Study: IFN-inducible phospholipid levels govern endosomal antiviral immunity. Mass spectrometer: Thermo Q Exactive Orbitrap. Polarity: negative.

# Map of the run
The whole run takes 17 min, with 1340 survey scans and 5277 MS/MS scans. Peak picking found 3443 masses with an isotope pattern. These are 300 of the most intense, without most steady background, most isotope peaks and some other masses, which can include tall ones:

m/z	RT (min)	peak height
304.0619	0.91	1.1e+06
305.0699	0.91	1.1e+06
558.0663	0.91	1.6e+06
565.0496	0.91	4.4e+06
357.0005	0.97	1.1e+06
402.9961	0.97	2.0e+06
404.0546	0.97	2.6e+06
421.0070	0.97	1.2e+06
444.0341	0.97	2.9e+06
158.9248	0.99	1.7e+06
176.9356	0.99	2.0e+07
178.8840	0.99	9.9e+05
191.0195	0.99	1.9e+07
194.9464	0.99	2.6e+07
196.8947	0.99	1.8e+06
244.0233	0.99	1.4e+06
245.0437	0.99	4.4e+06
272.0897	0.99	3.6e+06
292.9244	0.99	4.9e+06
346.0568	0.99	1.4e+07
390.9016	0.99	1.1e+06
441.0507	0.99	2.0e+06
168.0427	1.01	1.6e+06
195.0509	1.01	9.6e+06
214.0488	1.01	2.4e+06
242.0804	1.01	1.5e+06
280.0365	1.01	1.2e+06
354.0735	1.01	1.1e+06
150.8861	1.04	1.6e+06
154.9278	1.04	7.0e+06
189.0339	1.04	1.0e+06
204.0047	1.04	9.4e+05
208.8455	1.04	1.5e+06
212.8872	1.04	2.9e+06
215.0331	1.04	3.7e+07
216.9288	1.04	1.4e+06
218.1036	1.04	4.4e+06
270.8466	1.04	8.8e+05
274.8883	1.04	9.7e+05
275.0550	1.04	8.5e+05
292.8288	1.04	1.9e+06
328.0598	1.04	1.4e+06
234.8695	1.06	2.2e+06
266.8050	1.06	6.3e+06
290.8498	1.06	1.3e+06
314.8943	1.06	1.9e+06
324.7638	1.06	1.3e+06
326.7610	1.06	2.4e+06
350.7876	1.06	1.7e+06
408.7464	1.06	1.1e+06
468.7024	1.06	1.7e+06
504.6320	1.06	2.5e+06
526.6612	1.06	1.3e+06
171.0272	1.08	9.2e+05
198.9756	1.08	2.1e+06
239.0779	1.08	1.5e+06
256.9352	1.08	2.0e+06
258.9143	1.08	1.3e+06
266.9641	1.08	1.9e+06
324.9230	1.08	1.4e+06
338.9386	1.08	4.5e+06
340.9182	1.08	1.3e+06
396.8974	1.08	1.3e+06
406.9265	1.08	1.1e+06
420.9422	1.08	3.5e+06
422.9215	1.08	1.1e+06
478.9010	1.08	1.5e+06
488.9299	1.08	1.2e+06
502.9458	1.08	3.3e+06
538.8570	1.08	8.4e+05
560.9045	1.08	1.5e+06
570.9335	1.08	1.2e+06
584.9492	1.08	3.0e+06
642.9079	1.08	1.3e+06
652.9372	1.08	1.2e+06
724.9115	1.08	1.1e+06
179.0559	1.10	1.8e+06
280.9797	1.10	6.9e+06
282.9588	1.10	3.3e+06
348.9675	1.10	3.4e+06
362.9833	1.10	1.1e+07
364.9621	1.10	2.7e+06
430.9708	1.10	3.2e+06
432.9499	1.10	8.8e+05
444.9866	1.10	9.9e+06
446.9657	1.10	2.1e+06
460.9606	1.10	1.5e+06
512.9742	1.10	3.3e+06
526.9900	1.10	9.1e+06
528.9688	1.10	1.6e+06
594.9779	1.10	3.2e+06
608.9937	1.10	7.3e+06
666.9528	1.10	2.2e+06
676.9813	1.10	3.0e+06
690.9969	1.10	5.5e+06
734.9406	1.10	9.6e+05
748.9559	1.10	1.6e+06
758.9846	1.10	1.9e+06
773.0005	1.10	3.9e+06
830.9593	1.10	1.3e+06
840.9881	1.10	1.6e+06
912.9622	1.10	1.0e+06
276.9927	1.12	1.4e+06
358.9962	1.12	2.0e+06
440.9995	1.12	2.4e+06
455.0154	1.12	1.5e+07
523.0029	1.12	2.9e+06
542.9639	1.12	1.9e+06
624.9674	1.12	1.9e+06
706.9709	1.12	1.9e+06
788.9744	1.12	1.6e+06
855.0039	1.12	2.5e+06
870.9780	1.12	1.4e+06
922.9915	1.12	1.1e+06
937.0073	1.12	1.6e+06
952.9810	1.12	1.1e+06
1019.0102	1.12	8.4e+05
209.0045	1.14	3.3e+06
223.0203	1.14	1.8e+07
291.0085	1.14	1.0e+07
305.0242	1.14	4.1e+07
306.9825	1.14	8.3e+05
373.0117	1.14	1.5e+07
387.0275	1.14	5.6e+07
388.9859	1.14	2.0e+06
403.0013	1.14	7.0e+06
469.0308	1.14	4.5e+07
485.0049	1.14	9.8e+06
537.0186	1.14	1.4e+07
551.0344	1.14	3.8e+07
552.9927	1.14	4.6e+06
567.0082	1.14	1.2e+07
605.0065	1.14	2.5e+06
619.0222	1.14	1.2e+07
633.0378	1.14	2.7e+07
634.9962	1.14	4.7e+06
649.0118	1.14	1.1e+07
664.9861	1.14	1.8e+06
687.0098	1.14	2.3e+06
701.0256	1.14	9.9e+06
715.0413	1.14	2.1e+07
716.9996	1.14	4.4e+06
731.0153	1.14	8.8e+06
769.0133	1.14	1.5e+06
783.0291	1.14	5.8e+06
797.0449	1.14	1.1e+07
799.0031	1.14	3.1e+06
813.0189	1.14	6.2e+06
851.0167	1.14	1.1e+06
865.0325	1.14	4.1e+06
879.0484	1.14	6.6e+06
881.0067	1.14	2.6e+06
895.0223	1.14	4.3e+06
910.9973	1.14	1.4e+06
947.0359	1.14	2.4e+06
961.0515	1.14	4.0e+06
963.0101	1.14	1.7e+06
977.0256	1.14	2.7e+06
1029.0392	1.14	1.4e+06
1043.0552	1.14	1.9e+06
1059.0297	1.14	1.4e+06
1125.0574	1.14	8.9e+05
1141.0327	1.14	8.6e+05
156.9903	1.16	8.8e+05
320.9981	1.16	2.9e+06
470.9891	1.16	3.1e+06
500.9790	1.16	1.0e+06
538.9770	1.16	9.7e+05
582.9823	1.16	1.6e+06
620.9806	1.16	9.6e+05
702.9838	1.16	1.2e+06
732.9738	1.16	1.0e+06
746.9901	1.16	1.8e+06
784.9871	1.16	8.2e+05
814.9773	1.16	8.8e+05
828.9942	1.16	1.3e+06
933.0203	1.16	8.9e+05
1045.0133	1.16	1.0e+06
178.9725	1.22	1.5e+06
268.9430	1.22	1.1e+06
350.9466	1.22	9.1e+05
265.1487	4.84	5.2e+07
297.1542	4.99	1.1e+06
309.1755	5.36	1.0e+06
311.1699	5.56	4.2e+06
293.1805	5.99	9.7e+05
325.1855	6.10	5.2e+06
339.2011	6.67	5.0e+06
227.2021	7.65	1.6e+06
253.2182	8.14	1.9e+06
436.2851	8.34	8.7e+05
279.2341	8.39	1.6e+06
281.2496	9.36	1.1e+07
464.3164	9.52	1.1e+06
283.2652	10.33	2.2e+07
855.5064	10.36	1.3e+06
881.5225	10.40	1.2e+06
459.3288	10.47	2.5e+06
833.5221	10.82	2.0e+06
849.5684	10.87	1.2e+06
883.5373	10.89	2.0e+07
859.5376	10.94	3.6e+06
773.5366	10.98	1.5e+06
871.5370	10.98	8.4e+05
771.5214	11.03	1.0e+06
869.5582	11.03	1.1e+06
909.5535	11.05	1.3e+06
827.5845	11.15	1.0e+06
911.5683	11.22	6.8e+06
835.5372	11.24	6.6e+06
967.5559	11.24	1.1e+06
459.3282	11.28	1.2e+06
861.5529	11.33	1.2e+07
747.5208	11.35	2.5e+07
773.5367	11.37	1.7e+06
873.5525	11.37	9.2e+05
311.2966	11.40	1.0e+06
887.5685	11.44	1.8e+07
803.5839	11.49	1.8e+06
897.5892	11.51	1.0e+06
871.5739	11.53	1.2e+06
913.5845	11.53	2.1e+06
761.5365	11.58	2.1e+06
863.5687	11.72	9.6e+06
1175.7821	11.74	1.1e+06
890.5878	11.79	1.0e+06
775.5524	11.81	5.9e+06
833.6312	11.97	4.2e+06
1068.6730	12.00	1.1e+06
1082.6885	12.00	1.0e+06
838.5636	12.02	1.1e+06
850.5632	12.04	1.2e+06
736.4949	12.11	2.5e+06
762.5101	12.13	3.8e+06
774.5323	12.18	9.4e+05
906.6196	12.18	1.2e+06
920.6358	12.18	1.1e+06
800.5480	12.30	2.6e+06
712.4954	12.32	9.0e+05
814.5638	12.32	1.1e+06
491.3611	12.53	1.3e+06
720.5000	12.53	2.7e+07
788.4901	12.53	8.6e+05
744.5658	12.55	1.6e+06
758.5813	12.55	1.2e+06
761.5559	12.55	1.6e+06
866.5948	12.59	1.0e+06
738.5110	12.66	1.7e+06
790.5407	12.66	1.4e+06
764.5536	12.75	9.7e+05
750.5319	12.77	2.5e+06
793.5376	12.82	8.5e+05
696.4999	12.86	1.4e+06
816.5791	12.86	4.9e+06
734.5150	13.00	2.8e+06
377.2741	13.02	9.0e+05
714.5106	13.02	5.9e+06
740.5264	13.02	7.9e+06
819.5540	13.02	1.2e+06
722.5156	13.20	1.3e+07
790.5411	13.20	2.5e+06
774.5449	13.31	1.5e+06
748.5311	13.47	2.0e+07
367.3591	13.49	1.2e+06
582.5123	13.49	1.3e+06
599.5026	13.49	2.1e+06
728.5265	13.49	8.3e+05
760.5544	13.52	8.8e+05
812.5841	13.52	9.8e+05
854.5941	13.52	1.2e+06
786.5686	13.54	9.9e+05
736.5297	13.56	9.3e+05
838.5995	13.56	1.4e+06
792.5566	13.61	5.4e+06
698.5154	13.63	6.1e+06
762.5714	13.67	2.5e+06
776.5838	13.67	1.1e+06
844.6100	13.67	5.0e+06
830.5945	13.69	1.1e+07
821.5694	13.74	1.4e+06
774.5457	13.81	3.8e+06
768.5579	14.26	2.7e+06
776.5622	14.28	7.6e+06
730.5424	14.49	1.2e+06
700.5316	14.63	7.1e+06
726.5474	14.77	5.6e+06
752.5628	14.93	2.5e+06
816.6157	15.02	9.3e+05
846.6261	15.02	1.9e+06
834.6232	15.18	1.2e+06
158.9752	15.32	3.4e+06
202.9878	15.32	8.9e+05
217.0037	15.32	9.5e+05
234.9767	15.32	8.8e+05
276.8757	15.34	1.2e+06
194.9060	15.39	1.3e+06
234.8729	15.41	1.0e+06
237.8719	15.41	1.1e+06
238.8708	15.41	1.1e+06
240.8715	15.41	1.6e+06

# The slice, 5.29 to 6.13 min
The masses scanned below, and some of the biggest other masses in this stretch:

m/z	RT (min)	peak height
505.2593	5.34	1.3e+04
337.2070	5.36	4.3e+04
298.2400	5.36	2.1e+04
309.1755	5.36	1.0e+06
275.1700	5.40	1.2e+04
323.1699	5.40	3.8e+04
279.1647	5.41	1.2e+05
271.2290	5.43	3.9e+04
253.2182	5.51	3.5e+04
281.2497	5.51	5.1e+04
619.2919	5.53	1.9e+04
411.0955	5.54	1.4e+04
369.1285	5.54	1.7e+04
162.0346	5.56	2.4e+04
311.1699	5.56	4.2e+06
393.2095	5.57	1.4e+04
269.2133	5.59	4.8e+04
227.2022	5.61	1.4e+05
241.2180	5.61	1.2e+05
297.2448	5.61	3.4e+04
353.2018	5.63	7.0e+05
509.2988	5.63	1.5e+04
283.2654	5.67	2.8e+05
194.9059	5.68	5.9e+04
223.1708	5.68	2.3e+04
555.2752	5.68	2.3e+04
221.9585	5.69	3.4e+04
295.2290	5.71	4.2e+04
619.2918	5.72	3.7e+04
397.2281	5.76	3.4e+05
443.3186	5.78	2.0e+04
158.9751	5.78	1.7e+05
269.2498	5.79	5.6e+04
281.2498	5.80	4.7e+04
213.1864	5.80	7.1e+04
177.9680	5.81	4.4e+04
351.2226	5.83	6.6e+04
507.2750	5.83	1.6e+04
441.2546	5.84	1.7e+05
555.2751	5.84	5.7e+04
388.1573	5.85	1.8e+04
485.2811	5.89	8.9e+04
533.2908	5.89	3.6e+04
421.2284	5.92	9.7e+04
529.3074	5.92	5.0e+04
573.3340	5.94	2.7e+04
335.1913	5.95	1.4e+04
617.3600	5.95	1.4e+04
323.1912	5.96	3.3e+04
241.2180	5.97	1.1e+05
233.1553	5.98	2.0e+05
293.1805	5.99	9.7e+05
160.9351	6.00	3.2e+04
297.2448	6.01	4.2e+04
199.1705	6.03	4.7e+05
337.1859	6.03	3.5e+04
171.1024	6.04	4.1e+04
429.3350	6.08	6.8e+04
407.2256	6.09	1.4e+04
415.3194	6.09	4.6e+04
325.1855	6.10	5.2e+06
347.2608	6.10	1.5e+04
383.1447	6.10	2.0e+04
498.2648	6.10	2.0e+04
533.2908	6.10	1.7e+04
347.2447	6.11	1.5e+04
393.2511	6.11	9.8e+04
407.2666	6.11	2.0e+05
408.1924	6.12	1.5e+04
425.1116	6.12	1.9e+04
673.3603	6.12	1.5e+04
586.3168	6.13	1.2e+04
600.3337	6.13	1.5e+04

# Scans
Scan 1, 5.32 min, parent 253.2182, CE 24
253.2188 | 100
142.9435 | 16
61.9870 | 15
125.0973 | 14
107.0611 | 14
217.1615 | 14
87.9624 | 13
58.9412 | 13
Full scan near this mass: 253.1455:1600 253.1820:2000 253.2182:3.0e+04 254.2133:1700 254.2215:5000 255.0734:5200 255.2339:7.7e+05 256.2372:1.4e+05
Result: Tentative composition C16H29O2-.

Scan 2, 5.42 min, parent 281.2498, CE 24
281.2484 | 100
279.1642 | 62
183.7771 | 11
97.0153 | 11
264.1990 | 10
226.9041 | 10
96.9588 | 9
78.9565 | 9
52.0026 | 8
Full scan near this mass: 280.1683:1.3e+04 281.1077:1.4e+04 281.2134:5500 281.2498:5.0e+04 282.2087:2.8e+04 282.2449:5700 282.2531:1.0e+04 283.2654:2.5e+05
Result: Tentative composition C18H33O2-.

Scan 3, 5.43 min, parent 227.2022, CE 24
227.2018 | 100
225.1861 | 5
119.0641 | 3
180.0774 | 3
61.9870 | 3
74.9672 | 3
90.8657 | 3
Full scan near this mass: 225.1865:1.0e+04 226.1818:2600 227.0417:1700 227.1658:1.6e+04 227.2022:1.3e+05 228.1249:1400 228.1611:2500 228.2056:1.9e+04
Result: Tentative composition C14H27O2-. A better scan would help confirm this.

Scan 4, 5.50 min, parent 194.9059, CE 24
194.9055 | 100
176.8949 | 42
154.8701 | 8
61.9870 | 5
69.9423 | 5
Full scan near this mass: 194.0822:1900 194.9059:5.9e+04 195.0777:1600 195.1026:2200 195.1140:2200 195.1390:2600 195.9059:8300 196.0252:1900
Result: Reads as inorganic or metal-containing ion. Estimated probability 0.65.

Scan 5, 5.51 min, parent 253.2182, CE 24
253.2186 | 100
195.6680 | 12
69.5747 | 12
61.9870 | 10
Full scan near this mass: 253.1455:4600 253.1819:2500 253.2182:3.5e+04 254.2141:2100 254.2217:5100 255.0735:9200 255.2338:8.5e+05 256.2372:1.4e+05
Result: Tentative composition C16H29O2-. A better scan would help confirm this.

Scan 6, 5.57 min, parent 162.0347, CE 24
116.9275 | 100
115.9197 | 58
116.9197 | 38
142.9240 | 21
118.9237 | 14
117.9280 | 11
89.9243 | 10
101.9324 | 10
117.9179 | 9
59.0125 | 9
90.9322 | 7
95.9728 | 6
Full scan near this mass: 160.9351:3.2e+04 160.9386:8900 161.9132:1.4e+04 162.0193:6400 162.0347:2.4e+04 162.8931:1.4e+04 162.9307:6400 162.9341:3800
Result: Reads as inorganic or metal-containing ion. Estimated probability 0.80. The spectrum may be mixed.

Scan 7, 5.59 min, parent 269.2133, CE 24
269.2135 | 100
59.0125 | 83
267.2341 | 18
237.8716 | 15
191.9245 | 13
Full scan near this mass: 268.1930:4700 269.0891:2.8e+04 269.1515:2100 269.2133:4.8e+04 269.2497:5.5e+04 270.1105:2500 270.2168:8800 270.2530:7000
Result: Tentative composition C16H29O3-. A better scan would help confirm this. The spectrum may be mixed.

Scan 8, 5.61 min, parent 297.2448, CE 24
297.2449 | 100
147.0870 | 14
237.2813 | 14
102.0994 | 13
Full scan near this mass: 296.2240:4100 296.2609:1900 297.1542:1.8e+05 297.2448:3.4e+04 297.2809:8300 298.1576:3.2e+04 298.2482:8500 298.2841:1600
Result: Tentative composition C18H33O3-. The spectrum may be mixed.

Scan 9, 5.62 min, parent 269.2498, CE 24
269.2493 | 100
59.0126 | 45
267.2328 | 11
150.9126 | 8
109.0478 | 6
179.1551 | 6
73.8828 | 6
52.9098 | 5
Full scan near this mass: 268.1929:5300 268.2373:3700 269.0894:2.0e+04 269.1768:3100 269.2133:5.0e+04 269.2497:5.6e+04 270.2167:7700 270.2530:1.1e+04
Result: Tentative composition C17H33O2-. The spectrum may be mixed.

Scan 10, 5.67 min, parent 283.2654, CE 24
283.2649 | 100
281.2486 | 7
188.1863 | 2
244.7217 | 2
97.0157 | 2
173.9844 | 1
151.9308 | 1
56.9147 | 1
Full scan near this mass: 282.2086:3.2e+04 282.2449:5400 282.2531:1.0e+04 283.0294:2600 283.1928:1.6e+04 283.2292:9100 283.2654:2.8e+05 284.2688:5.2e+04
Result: Composition C18H35O2-; not identified further.

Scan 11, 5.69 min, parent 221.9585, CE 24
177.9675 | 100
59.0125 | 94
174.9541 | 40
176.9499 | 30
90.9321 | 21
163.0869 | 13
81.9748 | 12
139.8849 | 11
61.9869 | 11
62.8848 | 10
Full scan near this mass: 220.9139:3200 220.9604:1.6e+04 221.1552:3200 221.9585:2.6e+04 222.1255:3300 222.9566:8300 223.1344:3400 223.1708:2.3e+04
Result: Reads as inorganic or metal-containing ion. Estimated probability 0.80.

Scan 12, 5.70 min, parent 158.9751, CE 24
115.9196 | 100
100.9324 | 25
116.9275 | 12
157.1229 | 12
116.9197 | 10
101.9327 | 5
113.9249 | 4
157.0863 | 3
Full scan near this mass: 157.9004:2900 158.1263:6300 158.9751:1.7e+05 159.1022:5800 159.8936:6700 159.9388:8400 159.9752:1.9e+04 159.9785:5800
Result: Reads as inorganic or metal-containing ion. Estimated probability 0.80.

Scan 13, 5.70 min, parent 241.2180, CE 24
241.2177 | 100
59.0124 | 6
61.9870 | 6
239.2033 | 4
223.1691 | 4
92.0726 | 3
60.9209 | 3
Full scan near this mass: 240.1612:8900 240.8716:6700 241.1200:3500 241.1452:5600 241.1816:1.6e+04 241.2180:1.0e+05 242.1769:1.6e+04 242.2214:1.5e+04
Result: Tentative composition C15H29O2-. A better scan would help confirm this.

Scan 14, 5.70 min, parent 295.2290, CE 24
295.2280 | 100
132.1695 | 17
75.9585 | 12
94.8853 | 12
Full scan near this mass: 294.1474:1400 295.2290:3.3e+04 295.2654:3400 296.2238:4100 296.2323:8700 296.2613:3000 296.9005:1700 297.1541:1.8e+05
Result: Tentative composition C18H31O3-.

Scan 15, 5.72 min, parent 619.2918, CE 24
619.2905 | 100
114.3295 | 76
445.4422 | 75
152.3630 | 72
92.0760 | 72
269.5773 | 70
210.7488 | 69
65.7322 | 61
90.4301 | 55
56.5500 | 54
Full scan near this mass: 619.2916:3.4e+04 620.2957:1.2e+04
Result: Tentative composition C29H48O12P-. A better scan would help confirm this. Much of the strong signal is not assigned to this ion.

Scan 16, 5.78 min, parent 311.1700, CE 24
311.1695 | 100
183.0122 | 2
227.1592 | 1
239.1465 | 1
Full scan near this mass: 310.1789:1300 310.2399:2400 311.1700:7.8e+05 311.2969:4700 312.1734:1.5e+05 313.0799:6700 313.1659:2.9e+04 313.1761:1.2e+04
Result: Tentative composition C17H27O3S-. Estimated probability 0.50.
Structure candidates for C17H28O3S [M-H]-, most likely first: 4-undecylbenzenesulfonic acid, CCCCCCCCCCCc1ccc(S(=O)(=O)O)cc1, p=12%; other, p=88%
Annotated peaks: 183.0122 C8H7O3S-; 311.1695 C17H27O3S- (precursor)

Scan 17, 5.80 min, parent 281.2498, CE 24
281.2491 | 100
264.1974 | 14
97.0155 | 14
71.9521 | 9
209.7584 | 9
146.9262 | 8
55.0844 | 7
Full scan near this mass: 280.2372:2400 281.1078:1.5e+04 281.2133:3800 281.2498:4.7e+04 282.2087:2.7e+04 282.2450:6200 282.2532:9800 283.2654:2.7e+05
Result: Tentative composition C18H33O2-.

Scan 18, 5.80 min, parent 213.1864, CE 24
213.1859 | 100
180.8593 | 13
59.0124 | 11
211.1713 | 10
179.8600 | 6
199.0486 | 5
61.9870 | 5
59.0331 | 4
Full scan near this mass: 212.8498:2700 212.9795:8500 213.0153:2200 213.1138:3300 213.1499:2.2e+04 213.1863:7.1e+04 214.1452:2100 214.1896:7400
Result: Tentative composition C13H25O2-. A better scan would help confirm this.

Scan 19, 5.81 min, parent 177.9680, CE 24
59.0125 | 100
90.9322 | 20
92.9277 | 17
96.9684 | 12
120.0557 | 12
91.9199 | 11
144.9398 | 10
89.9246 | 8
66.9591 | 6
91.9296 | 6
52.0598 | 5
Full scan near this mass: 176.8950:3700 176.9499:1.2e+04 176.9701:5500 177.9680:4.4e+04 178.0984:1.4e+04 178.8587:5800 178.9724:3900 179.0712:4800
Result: Reads as inorganic or metal-containing ion. Estimated probability 0.80.

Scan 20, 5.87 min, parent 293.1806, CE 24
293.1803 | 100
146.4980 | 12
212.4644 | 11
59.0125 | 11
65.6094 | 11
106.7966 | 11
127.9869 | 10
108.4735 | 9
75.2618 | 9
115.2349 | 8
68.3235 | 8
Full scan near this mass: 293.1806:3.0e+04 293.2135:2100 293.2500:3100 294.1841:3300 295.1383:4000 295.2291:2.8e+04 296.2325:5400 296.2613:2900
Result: Tentative composition C14H29O4S-. A better scan would help confirm this.

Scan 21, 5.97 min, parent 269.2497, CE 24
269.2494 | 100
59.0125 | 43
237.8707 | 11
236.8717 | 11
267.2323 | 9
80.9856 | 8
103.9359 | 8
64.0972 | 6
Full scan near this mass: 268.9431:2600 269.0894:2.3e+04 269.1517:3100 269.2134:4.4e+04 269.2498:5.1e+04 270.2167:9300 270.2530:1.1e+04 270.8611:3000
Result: Likely formula C17H34O2 ([M-H]-, ion C17H33O2-). The spectrum may be mixed.

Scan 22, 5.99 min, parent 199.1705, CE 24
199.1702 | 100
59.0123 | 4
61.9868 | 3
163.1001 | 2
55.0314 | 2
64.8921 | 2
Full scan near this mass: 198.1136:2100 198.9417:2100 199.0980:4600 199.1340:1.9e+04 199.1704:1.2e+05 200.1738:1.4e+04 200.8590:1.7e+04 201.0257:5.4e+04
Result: Tentative composition C12H23O2-. A better scan would help confirm this.

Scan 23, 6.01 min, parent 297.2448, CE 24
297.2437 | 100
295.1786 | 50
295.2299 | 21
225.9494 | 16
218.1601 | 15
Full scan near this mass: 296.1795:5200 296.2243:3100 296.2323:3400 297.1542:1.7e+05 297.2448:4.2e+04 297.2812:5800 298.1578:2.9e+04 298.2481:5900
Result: Tentative composition C18H33O3-. The spectrum may be mixed.

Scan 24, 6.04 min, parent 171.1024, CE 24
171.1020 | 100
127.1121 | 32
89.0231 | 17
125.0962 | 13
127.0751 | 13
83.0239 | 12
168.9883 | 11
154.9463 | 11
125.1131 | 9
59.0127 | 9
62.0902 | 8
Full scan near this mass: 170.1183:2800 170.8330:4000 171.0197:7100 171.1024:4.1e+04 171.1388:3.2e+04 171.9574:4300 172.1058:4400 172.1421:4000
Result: Precursor loses CO2 to 127.1121, CH2O2 to 125.0962. No formula scored well. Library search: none. The spectrum may be mixed.

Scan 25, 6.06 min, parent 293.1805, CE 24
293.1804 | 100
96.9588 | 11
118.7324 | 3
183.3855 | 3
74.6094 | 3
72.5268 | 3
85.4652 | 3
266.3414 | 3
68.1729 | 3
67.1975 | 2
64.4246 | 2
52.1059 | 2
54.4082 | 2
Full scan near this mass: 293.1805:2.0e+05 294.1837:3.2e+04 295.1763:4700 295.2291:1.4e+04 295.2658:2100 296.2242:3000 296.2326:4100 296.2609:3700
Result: Tentative composition C14H29O4S-. A better scan would help confirm this.

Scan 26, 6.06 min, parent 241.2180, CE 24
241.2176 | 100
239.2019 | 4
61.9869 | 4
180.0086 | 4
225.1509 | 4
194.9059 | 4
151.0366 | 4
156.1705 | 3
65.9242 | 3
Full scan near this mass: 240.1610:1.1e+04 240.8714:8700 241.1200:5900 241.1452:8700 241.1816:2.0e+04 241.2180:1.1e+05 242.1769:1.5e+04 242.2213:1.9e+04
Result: Tentative composition C15H29O2-.

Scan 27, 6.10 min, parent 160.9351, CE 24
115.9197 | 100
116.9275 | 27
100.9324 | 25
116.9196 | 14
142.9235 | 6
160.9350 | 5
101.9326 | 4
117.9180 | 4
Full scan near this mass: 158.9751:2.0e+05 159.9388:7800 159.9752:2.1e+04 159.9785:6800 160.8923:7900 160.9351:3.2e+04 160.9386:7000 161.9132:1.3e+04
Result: Reads as inorganic or metal-containing ion. Estimated probability 0.80.

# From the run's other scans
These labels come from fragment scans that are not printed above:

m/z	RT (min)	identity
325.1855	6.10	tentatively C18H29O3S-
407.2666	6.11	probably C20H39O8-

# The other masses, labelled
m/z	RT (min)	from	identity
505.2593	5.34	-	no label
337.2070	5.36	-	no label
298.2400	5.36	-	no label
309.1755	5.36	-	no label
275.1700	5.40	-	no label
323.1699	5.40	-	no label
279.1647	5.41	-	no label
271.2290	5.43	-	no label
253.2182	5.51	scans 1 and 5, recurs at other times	tentatively C16H29O2- (perhaps background, or a peak's tail)
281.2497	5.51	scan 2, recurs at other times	tentatively C18H33O2- (perhaps background, or a peak's tail)
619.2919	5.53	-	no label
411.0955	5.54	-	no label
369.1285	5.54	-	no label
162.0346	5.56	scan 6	probably an inorganic or metal-containing ion
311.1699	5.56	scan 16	tentatively C17H27O3S-
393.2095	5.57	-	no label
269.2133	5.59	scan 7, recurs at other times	tentatively C16H29O3- (the spectrum may be mixed) (perhaps background, or a peak's tail)
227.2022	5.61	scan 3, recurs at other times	tentatively C14H27O2- (perhaps background, or a peak's tail)
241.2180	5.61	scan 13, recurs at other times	tentatively C15H29O2- (perhaps background, or a peak's tail)
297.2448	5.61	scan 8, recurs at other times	tentatively C18H33O3- (the spectrum may be mixed) (perhaps background, or a peak's tail)
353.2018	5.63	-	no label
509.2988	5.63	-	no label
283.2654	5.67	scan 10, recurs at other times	probably C18H35O2- (perhaps background, or a peak's tail)
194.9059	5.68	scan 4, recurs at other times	probably an inorganic or metal-containing ion (perhaps background, or a peak's tail)
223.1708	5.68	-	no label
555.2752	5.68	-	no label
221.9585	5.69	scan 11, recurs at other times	probably an inorganic or metal-containing ion (perhaps background, or a peak's tail)
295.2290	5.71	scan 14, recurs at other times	tentatively C18H31O3- (perhaps background, or a peak's tail)
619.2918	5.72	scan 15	tentatively C29H48O12P- (the spectrum may be mixed)
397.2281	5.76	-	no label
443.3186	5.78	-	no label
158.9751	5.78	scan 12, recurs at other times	probably an inorganic or metal-containing ion (perhaps background, or a peak's tail)
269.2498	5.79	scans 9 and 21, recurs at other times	probably C17H34O2 [M-H]- (the spectrum may be mixed) (perhaps background, or a peak's tail)
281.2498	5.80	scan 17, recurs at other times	tentatively C18H33O2- (perhaps background, or a peak's tail)
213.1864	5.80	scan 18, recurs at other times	tentatively C13H25O2- (perhaps background, or a peak's tail)
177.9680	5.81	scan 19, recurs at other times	probably an inorganic or metal-containing ion (perhaps background, or a peak's tail)
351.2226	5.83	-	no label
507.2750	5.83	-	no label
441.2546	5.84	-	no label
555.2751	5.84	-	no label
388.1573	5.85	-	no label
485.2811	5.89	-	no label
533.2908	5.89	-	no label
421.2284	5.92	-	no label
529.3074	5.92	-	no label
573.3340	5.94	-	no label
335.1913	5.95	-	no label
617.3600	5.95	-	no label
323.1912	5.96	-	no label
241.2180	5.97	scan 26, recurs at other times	tentatively C15H29O2- (perhaps background, or a peak's tail)
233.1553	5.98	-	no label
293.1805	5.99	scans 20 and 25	tentatively C14H29O4S-
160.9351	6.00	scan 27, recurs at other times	probably an inorganic or metal-containing ion (perhaps background, or a peak's tail)
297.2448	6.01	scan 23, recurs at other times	tentatively C18H33O3- (the spectrum may be mixed) (perhaps background, or a peak's tail)
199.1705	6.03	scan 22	tentatively C12H23O2-
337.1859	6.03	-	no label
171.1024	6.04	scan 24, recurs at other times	no label (perhaps background, or a peak's tail)
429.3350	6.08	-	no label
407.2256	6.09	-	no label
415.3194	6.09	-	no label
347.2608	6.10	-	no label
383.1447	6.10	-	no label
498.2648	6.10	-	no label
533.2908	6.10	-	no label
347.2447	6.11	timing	probably [M-H]- of the molecule that gives 407.2666 (C18H36O6)
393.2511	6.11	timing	probably [M+HCOO]- of the molecule that gives 407.2666 (C18H36O6)
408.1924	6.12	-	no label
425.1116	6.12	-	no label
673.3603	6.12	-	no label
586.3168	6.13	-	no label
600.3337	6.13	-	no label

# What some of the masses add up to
- At 6.11 min, 3 masses probably come from one molecule, C18H36O6: 407.2666 [M+CH3COO]-, 347.2447 [M-H]- and 393.2511 [M+HCOO]-.